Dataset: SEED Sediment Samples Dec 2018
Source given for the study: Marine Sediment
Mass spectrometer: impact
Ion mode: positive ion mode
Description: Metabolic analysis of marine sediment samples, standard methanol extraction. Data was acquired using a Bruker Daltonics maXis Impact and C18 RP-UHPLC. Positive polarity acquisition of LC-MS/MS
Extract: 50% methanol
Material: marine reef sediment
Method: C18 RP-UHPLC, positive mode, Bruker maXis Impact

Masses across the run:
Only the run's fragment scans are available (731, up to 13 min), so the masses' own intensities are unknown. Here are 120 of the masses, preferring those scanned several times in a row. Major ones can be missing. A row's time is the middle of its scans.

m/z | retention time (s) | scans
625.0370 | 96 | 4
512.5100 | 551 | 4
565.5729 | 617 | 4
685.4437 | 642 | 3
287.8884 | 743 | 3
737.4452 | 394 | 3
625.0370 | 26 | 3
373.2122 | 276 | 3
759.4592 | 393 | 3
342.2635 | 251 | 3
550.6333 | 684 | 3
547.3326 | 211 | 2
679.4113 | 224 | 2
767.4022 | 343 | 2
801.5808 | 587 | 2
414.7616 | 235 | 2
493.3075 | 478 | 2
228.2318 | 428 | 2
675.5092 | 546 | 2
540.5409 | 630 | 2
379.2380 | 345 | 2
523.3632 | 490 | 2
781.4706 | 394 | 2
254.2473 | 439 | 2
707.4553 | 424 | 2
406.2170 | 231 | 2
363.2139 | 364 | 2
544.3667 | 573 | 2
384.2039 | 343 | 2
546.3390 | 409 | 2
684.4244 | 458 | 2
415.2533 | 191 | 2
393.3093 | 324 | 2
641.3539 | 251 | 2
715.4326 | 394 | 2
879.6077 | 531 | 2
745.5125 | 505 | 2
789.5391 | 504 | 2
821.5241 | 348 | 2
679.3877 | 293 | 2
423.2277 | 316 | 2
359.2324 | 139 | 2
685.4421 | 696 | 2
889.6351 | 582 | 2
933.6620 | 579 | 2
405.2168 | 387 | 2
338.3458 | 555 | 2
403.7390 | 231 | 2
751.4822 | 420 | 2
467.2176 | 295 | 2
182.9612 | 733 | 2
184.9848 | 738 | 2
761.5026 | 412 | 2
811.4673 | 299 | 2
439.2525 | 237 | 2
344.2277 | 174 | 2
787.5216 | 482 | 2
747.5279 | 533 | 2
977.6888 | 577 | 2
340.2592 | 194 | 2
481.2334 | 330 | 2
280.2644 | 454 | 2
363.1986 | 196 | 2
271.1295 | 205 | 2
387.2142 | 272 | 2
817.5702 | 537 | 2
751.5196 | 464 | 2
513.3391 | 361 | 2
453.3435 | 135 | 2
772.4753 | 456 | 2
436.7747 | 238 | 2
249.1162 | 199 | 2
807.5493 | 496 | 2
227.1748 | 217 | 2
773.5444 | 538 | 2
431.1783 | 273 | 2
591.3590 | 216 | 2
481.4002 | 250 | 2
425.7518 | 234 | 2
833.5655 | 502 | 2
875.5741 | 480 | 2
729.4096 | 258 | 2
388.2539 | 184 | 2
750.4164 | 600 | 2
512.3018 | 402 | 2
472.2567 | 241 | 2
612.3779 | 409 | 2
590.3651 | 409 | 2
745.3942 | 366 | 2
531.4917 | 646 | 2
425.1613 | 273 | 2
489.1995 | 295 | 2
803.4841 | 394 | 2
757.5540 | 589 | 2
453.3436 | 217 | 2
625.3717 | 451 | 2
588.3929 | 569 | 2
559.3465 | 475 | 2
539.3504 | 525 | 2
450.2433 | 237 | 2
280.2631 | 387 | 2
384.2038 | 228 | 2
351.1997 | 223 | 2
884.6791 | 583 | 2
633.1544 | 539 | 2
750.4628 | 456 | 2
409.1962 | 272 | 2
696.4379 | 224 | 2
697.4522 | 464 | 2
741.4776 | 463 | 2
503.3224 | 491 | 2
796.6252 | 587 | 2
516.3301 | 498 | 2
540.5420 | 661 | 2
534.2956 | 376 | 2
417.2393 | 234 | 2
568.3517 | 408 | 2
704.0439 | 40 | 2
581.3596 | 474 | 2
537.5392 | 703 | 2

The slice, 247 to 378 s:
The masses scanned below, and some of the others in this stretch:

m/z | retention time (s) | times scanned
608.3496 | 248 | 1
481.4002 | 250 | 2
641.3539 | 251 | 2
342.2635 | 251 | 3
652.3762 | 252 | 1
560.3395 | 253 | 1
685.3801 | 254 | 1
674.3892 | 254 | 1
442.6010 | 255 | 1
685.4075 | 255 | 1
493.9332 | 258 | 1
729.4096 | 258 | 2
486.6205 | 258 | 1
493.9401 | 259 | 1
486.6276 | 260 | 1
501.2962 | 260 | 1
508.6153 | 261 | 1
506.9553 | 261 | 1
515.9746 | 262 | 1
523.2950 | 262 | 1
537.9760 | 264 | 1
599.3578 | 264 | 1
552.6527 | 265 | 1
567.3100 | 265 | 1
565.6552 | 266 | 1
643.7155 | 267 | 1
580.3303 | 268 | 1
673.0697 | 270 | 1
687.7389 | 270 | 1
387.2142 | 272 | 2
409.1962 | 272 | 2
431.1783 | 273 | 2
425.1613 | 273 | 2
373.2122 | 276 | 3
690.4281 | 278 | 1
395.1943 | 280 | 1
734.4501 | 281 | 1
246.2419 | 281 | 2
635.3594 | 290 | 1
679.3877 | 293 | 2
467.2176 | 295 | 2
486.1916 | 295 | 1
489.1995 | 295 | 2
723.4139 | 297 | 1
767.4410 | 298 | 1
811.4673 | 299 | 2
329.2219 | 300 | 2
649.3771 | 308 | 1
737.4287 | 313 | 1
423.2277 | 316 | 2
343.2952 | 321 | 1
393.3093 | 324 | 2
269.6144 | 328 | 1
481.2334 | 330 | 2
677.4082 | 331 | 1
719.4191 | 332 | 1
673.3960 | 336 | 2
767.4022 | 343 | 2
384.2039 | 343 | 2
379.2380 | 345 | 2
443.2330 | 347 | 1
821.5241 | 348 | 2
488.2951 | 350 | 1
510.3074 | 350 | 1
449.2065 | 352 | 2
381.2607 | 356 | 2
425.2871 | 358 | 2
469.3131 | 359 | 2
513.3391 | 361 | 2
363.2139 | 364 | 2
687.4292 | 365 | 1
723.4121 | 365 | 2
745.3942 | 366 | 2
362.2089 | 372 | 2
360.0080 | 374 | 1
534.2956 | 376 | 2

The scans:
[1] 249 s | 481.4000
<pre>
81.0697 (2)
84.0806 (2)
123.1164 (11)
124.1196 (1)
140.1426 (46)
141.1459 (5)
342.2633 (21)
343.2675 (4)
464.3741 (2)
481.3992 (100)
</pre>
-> Ion formula C28H53N2O4+; adduct and structure open. Likely class: Fatty Acyls.

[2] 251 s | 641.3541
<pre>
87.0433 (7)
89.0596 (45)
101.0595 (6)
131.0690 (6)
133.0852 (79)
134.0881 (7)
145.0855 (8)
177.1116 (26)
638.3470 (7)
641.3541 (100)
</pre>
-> Small ions: 145.0855 C7H13O3+, 133.0852 C6H13O3+, 101.0595 C5H9O2+, 89.0596 C4H9O2+, 87.0433 C4H7O2+. Often a marker: 133.0852 (polyethylene glycol unit), 89.0596 (polyethylene glycol unit); isomers are possible.

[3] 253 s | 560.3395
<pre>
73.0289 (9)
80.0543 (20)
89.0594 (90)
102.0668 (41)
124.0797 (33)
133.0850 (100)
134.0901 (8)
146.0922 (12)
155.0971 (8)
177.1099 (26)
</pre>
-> Small ions: 146.0922 C5H12N3O2+, 89.0594 C4H9O2+. Often a marker: 89.0594 (polyethylene glycol unit); isomers are possible.

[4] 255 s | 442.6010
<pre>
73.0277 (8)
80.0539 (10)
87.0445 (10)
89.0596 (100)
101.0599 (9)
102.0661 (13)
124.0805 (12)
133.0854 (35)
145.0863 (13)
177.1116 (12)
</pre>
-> Small ions: 133.0854 C6H13O3+, 102.0661 C3H8N3O+, 101.0599 C5H9O2+, 89.0596 C4H9O2+, 73.0277 C3H5O2+. Often a marker: 133.0854 (polyethylene glycol unit), 89.0596 (polyethylene glycol unit); isomers are possible.

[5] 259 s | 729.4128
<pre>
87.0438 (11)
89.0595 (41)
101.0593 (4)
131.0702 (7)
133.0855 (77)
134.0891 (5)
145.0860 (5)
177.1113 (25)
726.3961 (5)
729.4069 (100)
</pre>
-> Small ions: 145.0860 C7H13O3+, 133.0855 C6H13O3+, 131.0702 C6H11O3+, 89.0595 C4H9O2+, 87.0438 C4H7O2+. Often a marker: 133.0855 (polyethylene glycol unit), 89.0595 (polyethylene glycol unit); isomers are possible.

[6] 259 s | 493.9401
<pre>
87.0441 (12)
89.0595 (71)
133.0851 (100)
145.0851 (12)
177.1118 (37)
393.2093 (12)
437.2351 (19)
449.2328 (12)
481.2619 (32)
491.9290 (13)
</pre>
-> Small ions: 145.0851 C7H13O3+, 133.0851 C6H13O3+, 89.0595 C4H9O2+, 87.0441 C4H7O2+. Often a marker: 133.0851 (polyethylene glycol unit), 89.0595 (polyethylene glycol unit); isomers are possible.

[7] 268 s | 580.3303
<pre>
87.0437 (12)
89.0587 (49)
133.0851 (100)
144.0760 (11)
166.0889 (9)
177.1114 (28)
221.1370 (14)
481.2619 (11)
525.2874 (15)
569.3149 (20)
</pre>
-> Ion formula C25H51NNaO12+; adduct and structure open. This ion alone may not settle the call.

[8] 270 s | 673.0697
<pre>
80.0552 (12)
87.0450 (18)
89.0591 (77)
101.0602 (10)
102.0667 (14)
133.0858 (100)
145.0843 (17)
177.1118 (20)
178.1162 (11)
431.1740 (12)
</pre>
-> Small ions: 133.0858 C6H13O3+, 89.0591 C4H9O2+. Often a marker: 133.0858 (polyethylene glycol unit), 89.0591 (polyethylene glycol unit); isomers are possible.

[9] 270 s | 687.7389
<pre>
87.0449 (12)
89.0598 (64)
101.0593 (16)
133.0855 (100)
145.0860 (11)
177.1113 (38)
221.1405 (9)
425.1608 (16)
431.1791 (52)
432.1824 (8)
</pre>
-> Small ions: 133.0855 C6H13O3+, 101.0593 C5H9O2+, 89.0598 C4H9O2+. Often a marker: 133.0855 (polyethylene glycol unit), 89.0598 (polyethylene glycol unit); isomers are possible.

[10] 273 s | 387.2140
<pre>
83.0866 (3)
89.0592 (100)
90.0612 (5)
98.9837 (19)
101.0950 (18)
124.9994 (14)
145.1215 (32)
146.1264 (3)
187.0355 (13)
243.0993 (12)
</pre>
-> [M+H]+ of C16H35O8P, probably bis[2-(2-butoxyethoxy)ethyl] hydrogen phosphate, CCCCOCCOCCOP(=O)(O)OCCOCCOCCCC. Likely class: Organic phosphoric acids and derivatives.
Structure candidates for C16H35O8P [M+H]+, most likely first:
  bis[2-(2-butoxyethoxy)ethyl] hydrogen phosphate, CCCCOCCOCCOP(=O)(O)OCCOCCOCCCC: 0.70
  none of these: 0.30

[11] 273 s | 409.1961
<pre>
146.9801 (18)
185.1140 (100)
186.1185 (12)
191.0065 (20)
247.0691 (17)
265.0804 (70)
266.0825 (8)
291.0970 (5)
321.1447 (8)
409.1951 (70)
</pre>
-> Appears at about the same time as scan 10, and the two masses fit one molecule, C16H35O8P, as [M+H]+ there and [M+Na]+ here. [M+Na]+ of C16H35O8P; best candidate, uncertain: bis[2-(2-butoxyethoxy)ethyl] hydrogen phosphate, CCCCOCCOCCOP(=O)(O)OCCOCCOCCCC. Likely class: Organic phosphoric acids and derivatives.
Structure candidates for C16H35O8P [M+Na]+, most likely first:
  bis[2-(2-butoxyethoxy)ethyl] hydrogen phosphate, CCCCOCCOCCOP(=O)(O)OCCOCCOCCCC: 0.69
  none of these: 0.31

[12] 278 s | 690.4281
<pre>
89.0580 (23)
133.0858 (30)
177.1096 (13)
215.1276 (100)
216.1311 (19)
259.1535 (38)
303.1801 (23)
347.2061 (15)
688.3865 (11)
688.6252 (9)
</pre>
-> Likely formula C31H60O15 ([M+NH4]+, ion C31H64NO15+).
Structure candidates for C31H60O15 [M+NH4]+, most likely first:
  O=C(O)CCCCCCCC(=O)OCCOCCOCCOCCOCCOCCOCCOCCOCCOCCOCCO (in silico): 0.20
  none of these: 0.80

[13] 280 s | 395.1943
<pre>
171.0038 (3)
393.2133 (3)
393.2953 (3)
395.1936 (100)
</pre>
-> Tentative composition C21H28N2NaO4+.

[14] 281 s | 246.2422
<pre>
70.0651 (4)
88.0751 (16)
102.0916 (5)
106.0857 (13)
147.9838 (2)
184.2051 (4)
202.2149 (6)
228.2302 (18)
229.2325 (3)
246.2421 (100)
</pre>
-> Ion formula C14H32NO2+; adduct and structure open.

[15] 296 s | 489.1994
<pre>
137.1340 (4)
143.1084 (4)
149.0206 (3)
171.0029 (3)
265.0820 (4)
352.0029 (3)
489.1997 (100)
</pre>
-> Tentative composition C26H30N2NaO6+. This scan alone may not settle the call.

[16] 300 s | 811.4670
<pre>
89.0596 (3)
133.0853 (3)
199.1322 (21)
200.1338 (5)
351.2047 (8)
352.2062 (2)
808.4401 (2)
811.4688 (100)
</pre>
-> Small ions: 133.0853 C6H13O3+, 89.0596 C4H9O2+. Often a marker: 133.0853 (polyethylene glycol unit); isomers are possible.

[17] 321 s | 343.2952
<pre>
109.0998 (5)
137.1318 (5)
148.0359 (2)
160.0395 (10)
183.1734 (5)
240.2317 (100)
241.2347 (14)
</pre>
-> Ion formula C19H39N2O3+; adduct and structure open. Likely class: Carboxylic acids and derivatives.

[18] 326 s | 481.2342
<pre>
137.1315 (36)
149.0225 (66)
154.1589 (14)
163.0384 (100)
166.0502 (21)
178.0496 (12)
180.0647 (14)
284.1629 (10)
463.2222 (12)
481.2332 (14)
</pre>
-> Likely formula C27H32N2O6 ([M+H]+, ion C27H33N2O6+).

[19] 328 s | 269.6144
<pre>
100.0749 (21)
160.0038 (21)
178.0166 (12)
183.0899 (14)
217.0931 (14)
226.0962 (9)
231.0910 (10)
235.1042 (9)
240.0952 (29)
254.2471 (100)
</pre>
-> No confident match or formula.

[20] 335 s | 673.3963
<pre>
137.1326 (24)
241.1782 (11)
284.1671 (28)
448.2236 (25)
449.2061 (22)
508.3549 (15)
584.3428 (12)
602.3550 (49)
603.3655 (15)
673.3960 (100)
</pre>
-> Tentative composition C39H53N4O6+.

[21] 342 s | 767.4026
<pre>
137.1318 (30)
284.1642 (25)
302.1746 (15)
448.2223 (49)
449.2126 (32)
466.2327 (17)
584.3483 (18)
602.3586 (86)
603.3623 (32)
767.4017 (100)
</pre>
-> Likely formula C44H54N4O8 ([M+H]+, ion C44H55N4O8+).

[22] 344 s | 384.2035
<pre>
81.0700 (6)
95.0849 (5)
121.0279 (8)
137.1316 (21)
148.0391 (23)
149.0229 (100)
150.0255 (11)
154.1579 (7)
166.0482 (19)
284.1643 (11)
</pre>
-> Small ions: 154.1579 C10H20N+, 137.1316 C10H17+, 95.0849 C7H11+, 81.0700 C6H9+.

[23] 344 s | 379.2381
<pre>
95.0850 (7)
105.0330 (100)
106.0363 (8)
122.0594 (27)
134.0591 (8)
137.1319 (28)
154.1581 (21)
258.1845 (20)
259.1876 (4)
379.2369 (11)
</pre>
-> Ion formula C24H31N2O2+; adduct and structure open. Likely class: Benzene and substituted derivatives.

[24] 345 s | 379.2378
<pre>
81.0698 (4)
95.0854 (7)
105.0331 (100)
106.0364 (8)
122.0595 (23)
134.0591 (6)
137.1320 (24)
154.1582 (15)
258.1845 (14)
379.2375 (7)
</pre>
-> [M+H]+ of C24H30N2O2; best candidate, uncertain: N-[(5-benzamido-1,3,3-trimethylcyclohexyl)methyl]benzamide, CC1(C)CC(NC(=O)c2ccccc2)CC(C)(CNC(=O)c2ccccc2)C1. Likely class: Benzene and substituted derivatives.
Structure candidates for C24H30N2O2 [M+H]+, most likely first:
  N-[(5-benzamido-1,3,3-trimethylcyclohexyl)methyl]benzamide, CC1(C)CC(NC(=O)c2ccccc2)CC(C)(CNC(=O)c2ccccc2)C1: 0.65
  N-[4-(2-benzamidopropan-2-yl)-1-methylcyclohexyl]benzamide, CC1(NC(=O)c2ccccc2)CCC(C(C)(C)NC(=O)c2ccccc2)CC1: 0.04
  none of these: 0.31

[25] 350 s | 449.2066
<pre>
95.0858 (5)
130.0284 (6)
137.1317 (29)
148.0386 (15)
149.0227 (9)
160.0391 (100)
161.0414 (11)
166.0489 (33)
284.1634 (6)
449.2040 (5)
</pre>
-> Likely formula C26H28N2O5 ([M+H]+, ion C26H29N2O5+).

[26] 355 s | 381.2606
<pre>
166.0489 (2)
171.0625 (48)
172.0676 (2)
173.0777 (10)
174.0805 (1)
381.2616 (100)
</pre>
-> Tentative composition C20H38NaO5+.

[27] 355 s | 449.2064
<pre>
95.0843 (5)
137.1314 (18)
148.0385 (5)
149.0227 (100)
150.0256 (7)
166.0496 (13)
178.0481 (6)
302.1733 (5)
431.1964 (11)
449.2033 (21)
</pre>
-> Tentative composition C26H29N2O5+.

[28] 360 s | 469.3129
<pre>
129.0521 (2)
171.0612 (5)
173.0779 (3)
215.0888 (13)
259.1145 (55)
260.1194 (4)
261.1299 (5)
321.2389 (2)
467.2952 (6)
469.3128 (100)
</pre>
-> Formula candidates: C24H46NaO7+, score 0.16.

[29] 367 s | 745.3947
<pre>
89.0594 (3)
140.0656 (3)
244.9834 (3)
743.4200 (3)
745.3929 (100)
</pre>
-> Likely formula C43H54N4O6 ([M+Na]+, ion C43H54N4NaO6+). This ion alone may not settle the call.

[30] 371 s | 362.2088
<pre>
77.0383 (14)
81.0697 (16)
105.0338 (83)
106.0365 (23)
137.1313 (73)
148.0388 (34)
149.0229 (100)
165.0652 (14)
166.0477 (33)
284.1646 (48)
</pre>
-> Small ions: 137.1313 C10H17+, 81.0697 C6H9+, 77.0383 C6H5+.

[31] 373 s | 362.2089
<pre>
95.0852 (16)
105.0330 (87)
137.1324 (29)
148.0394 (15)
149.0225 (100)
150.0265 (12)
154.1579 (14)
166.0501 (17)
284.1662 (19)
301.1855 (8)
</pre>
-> Small ions: 154.1579 C10H20N+, 137.1324 C10H17+, 95.0852 C7H11+.

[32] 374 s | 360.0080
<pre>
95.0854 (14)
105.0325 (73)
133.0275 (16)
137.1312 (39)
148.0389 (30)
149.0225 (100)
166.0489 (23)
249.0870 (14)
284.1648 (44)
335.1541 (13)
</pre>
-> Small ions: 95.0854 C7H11+.

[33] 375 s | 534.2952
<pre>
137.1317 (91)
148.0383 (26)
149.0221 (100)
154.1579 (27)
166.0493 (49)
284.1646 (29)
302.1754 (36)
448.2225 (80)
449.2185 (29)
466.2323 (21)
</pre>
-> Small ions: 154.1579 C10H20N+, 137.1317 C10H17+.

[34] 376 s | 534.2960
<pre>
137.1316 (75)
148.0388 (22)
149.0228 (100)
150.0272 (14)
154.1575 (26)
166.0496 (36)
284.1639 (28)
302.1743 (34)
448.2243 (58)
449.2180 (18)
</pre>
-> Small ions: 137.1316 C10H17+.

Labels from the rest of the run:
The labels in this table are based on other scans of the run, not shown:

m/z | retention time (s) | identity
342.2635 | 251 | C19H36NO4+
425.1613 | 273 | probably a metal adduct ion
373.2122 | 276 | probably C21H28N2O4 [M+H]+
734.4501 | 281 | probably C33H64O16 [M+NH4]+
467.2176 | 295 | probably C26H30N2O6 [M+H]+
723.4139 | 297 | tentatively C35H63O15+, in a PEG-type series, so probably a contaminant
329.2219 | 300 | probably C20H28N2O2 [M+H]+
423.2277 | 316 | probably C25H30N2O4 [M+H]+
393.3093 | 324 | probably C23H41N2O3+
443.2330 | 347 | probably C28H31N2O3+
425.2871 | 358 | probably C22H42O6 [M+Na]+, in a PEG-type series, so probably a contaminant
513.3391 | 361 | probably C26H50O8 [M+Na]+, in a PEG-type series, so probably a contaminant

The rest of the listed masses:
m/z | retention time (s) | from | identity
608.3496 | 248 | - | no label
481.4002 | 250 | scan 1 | C28H53N2O4+
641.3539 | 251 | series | probably a PEG-type polymer or detergent, one of a series with steps of C2H4O
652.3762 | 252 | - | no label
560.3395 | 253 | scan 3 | no label
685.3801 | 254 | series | probably a PEG-type polymer or detergent, one of a series with steps of C2H4O
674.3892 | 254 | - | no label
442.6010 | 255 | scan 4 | no label
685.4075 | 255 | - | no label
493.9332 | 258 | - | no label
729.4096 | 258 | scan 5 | no label
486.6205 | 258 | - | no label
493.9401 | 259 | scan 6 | no label
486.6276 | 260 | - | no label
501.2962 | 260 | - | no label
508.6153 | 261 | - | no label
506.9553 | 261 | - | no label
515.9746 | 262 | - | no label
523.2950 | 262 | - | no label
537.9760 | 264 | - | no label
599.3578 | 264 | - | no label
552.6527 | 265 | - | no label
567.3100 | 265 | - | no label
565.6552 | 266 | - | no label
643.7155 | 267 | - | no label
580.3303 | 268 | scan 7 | probably C25H51NNaO12+
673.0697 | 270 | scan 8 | no label
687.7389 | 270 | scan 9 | no label
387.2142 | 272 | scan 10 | likely bis[2-(2-butoxyethoxy)ethyl] hydrogen phosphate, C16H35O8P [M+H]+, usually a lab contaminant
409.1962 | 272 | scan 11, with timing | probably [M+Na]+ of the molecule that gives 387.2142 (C16H35O8P), usually a lab contaminant
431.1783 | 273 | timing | probably [M+2Na-H]+ of the molecule that gives 387.2142 (C16H35O8P), usually a lab contaminant
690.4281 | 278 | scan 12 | probably C31H60O15 [M+NH4]+
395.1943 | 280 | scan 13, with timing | probably [M+Na]+ of the molecule that gives 373.2122 (C21H28N2O4)
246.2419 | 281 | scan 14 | C14H32NO2+
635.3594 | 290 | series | probably a PEG-type polymer or detergent, one of a series with steps of C2H4O
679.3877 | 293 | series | probably a PEG-type polymer or detergent, one of a series with steps of C2H4O
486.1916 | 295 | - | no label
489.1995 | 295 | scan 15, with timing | probably [M+Na]+ of the molecule that gives 467.2176 (C26H30N2O6)
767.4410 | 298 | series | probably a PEG-type polymer or detergent, one of a series with steps of C2H4O
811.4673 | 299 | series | probably a PEG-type polymer or detergent, one of a series with steps of C2H4O
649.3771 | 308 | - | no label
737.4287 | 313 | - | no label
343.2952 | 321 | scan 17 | C19H39N2O3+
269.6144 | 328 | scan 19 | no label
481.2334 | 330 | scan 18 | probably C27H32N2O6 [M+H]+
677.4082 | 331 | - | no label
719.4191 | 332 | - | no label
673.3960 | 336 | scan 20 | tentatively C39H53N4O6+
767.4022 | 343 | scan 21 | probably C44H54N4O8 [M+H]+
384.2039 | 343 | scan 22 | no label
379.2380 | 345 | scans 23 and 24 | tentatively N-[(5-benzamido-1,3,3-trimethylcyclohexyl)methyl]benzamide, C24H30N2O2 [M+H]+, usually a lab contaminant
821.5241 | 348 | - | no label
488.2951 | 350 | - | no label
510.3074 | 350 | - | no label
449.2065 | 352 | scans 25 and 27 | probably C26H28N2O5 [M+H]+
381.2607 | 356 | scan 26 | tentatively C20H38NaO5+, in a PEG-type series, so probably a contaminant
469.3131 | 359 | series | probably a PEG-type polymer or detergent, one of a series with steps of C2H4O
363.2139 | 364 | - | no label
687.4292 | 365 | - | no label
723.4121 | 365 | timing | probably [M+H]+ of the molecule that gives 745.3942 (C43H54N4O6)
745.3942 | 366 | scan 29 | probably C43H54N4O6 [M+Na]+
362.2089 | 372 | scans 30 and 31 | no label
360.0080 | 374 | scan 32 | no label
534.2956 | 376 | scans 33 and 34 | no label

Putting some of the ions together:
- At 272 s, 3 masses probably come from one molecule, likely bis[2-(2-butoxyethoxy)ethyl] hydrogen phosphate (C16H35O8P), usually a lab contaminant: 387.2142 [M+H]+, 409.1962 [M+Na]+ and 431.1783 [M+2Na-H]+.
- At 276 s, 2 masses probably come from one molecule, C21H28N2O4: 373.2122 [M+H]+ and 395.1943 [M+Na]+.
- At 295 s, 2 masses probably come from one molecule, C26H30N2O6: 467.2176 [M+H]+ and 489.1995 [M+Na]+.
- At 366 s, 2 masses probably come from one molecule, C43H54N4O6: 745.3942 [M+Na]+ and 723.4121 [M+H]+.